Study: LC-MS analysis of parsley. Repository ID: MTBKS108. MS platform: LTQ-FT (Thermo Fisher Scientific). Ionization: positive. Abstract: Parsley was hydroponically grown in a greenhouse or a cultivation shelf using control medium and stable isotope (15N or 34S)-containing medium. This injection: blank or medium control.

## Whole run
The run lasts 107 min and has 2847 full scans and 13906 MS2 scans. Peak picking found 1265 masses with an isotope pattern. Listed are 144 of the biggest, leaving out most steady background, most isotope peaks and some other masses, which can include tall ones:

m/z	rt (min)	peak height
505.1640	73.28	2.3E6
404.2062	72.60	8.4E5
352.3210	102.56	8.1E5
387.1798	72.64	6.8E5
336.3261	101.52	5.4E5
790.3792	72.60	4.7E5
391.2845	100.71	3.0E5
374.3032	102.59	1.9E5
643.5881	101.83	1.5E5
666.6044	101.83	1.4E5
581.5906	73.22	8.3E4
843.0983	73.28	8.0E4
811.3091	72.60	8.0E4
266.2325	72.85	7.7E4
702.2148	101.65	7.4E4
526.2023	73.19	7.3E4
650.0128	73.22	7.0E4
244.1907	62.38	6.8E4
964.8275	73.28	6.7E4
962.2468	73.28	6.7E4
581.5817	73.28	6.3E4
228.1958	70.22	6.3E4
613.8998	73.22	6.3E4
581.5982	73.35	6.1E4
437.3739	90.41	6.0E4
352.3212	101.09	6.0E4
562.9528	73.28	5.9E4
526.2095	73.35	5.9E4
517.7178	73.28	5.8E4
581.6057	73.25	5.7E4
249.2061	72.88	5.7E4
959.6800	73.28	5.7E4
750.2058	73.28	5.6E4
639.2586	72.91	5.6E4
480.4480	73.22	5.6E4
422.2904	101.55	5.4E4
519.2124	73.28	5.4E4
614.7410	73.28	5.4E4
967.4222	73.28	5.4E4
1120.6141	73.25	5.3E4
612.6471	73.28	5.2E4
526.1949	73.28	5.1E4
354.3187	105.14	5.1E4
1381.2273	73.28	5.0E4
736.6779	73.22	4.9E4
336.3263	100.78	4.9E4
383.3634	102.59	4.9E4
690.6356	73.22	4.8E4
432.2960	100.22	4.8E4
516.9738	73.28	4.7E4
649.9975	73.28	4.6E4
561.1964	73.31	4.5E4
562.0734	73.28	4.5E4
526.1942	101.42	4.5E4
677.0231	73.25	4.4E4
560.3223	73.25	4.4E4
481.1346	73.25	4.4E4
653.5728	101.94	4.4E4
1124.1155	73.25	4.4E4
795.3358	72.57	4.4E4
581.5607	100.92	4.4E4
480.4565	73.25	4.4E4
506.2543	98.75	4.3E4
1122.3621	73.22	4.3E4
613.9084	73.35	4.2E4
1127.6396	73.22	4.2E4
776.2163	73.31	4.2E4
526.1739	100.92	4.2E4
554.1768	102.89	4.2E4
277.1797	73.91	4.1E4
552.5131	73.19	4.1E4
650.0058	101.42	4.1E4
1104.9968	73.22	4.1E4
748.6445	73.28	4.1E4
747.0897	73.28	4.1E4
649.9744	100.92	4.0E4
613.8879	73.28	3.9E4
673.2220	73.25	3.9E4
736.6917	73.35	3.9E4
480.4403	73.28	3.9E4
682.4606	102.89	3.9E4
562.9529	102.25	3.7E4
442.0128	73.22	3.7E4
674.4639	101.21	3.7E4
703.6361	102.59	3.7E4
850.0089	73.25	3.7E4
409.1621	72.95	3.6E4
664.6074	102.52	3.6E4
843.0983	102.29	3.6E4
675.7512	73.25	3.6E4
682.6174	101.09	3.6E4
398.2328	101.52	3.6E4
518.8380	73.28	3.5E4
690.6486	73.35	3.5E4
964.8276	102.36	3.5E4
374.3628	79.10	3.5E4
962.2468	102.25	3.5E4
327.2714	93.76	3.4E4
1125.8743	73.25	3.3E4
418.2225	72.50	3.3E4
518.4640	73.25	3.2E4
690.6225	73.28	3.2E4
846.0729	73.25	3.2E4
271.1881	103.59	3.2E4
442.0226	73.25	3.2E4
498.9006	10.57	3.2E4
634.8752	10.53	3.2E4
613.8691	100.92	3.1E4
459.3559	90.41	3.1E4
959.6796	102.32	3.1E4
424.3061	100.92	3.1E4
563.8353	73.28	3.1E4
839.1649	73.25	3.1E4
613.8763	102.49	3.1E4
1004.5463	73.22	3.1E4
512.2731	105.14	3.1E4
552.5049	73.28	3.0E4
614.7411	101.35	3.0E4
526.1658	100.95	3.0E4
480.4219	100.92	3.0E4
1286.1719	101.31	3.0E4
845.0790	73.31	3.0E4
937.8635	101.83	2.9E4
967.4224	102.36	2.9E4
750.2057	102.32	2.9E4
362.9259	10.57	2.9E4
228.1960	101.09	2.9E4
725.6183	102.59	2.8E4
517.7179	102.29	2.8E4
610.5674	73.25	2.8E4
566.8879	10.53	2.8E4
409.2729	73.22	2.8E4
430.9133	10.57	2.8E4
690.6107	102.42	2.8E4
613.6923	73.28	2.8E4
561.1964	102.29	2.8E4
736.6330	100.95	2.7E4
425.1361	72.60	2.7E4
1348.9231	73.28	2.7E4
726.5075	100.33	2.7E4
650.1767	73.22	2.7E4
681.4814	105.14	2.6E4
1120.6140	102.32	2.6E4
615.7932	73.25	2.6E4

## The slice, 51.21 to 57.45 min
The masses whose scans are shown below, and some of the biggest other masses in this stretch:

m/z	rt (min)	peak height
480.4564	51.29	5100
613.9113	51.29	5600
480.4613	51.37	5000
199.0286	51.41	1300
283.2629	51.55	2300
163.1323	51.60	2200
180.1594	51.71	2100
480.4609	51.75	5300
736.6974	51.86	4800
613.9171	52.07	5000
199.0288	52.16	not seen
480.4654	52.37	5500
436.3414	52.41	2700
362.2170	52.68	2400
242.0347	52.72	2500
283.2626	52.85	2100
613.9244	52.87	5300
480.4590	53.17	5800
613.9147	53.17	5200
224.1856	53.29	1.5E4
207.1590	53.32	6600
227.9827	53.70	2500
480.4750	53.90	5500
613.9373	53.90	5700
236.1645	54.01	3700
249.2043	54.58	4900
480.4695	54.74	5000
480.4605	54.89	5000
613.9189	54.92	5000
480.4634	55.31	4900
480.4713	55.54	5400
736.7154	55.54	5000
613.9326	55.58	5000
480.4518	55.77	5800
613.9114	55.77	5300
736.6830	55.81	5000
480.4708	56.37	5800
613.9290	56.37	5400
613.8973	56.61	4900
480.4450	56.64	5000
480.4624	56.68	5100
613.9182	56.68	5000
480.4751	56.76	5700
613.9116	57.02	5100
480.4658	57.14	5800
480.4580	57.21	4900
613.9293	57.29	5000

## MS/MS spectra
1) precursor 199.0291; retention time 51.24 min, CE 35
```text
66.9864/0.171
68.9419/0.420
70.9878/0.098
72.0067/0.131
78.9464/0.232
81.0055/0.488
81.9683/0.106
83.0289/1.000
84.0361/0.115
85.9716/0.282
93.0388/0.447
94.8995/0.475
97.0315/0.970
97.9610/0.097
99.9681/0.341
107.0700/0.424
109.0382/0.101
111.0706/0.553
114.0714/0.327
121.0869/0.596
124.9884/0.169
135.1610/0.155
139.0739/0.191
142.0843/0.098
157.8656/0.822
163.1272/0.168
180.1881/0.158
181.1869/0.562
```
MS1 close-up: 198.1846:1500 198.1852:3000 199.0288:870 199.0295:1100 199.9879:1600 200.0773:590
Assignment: Precursor loses C5H8O4 to 66.9864.

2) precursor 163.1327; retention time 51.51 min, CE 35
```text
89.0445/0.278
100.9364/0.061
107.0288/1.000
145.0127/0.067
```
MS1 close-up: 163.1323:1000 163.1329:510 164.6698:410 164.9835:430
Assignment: Ion formula probably C8H19O3+. Much of the strong signal is not assigned to this ion.

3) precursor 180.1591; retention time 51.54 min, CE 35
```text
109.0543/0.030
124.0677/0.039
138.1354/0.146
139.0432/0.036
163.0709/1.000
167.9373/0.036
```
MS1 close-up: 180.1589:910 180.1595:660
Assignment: Ion formula probably C8H22NO3+. Another ion of the same compound would help confirm this. Much of the strong signal is not assigned to this ion.

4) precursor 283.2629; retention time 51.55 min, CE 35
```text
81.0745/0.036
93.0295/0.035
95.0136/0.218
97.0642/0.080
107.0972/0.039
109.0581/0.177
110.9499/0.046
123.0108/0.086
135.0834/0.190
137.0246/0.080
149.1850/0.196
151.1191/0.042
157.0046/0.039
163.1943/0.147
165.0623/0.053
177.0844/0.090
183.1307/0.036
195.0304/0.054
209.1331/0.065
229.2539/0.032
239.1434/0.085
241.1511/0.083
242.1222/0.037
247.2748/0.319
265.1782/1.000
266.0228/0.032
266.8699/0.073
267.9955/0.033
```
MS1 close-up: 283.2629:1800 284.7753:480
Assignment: Ion formula probably C18H35O2+. Much of the strong signal is not assigned to this ion.

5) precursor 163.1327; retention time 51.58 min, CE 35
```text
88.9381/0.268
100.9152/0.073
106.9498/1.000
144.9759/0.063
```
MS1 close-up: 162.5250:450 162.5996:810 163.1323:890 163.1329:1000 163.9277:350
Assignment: Ion formula probably C8H19O3+. Much of the strong signal is not assigned to this ion. The spectrum may be mixed.

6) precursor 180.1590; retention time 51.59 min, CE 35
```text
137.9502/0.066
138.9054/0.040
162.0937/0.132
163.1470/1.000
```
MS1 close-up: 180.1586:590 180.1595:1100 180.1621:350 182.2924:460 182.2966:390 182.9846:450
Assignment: Ion formula probably C8H22NO3+. Another ion of the same compound would help confirm this. Much of the strong signal is not assigned to this ion.

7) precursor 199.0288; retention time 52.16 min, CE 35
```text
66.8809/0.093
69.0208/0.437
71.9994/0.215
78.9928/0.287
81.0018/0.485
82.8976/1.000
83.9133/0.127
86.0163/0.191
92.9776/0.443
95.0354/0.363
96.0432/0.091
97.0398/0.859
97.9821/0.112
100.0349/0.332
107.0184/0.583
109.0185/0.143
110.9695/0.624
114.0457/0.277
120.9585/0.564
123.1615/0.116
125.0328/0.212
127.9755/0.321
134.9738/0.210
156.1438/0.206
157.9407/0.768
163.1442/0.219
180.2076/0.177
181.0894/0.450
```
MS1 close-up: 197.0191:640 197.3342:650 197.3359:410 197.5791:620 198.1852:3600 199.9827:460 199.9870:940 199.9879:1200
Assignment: No confident match or formula.

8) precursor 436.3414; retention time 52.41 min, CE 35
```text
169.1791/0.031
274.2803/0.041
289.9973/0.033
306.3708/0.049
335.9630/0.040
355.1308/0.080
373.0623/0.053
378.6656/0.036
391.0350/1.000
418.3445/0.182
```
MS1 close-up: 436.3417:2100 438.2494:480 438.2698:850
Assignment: Ion formula probably C26H46NO4+. Much of the strong signal is not assigned to this ion.

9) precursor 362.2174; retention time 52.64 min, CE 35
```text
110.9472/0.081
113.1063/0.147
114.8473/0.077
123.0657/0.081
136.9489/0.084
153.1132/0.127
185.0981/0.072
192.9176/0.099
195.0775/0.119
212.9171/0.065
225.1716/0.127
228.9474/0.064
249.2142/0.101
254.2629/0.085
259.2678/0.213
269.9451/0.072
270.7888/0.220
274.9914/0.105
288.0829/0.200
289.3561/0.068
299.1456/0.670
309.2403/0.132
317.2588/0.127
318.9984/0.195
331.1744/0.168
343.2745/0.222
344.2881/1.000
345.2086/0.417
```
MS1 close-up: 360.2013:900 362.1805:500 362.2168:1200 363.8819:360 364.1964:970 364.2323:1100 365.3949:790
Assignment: Precursor loses CH5N to 331.1744.

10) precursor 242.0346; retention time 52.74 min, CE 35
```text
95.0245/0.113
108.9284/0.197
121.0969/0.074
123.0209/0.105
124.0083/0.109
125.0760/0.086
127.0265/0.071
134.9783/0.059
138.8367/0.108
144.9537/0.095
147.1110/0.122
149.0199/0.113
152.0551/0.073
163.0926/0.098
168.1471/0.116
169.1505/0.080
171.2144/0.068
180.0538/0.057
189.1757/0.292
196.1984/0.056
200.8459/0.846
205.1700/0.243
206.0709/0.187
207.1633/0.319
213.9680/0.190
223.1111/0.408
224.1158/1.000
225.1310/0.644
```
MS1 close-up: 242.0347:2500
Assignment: No annotation.

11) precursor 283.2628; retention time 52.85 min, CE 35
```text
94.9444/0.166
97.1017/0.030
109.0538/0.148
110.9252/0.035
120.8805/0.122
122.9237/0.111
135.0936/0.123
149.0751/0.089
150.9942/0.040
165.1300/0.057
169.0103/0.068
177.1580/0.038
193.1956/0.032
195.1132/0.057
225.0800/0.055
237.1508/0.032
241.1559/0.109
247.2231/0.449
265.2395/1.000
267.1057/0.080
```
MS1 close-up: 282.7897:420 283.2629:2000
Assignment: Ion formula probably C18H35O2+. Much of the strong signal is not assigned to this ion.

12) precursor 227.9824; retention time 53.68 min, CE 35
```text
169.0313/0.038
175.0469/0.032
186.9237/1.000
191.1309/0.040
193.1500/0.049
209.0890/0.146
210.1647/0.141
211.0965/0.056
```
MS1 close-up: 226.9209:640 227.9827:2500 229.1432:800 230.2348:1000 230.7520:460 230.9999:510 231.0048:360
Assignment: Reads as inorganic or metal-containing ion. A better scan would help confirm this.

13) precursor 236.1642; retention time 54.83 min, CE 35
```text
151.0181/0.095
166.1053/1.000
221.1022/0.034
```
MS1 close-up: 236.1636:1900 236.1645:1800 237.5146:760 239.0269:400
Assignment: Ion formula probably C14H22NO2+. A better scan would help confirm this. Much of the strong signal is not assigned to this ion.

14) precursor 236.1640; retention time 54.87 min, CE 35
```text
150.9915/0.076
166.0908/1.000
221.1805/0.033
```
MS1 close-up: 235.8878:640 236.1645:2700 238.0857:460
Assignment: Ion formula probably C14H22NO2+. Much of the strong signal is not assigned to this ion.

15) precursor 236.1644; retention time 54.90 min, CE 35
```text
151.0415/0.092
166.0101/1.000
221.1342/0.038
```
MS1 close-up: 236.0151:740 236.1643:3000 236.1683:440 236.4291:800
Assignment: Ion formula probably C14H22NO2+. A better scan would help confirm this. Much of the strong signal is not assigned to this ion.

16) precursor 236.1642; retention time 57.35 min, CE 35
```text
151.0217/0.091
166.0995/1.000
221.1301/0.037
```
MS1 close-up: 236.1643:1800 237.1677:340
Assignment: Ion formula probably C14H22NO2+.
Peak formulas, by exact mass:
  166.0995 C10H14O2+•

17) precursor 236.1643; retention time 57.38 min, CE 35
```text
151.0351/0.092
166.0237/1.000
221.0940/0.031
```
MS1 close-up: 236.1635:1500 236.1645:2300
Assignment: Ion formula probably C14H22NO2+. A better scan would help confirm this. Much of the strong signal is not assigned to this ion.

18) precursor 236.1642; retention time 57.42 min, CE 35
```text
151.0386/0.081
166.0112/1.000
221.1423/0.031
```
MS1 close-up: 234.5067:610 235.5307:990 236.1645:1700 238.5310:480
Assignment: Ion formula probably C14H22NO2+. A better scan would help confirm this. Much of the strong signal is not assigned to this ion.

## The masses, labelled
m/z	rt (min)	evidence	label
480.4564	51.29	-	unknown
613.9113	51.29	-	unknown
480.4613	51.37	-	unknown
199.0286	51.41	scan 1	unknown
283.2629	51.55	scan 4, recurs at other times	tentatively C18H35O2+ (the spectrum may be mixed) (perhaps background, or a peak's tail)
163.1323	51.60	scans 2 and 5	tentatively C8H19O3+ (the spectrum may be mixed)
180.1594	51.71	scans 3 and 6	tentatively C8H22NO3+ (the spectrum may be mixed)
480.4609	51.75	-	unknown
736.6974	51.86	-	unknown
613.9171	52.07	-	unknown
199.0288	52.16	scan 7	unknown
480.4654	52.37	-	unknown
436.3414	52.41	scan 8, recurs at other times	tentatively C26H46NO4+ (the spectrum may be mixed) (perhaps background, or a peak's tail)
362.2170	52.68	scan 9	unknown
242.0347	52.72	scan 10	unknown
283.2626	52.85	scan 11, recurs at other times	tentatively C18H35O2+ (the spectrum may be mixed) (perhaps background, or a peak's tail)
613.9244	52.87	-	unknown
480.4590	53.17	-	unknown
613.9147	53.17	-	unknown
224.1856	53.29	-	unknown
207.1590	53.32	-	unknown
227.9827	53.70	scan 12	probably an inorganic or metal-containing ion
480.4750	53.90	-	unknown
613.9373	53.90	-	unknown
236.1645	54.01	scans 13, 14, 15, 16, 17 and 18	tentatively C14H22NO2+ (the spectrum may be mixed)
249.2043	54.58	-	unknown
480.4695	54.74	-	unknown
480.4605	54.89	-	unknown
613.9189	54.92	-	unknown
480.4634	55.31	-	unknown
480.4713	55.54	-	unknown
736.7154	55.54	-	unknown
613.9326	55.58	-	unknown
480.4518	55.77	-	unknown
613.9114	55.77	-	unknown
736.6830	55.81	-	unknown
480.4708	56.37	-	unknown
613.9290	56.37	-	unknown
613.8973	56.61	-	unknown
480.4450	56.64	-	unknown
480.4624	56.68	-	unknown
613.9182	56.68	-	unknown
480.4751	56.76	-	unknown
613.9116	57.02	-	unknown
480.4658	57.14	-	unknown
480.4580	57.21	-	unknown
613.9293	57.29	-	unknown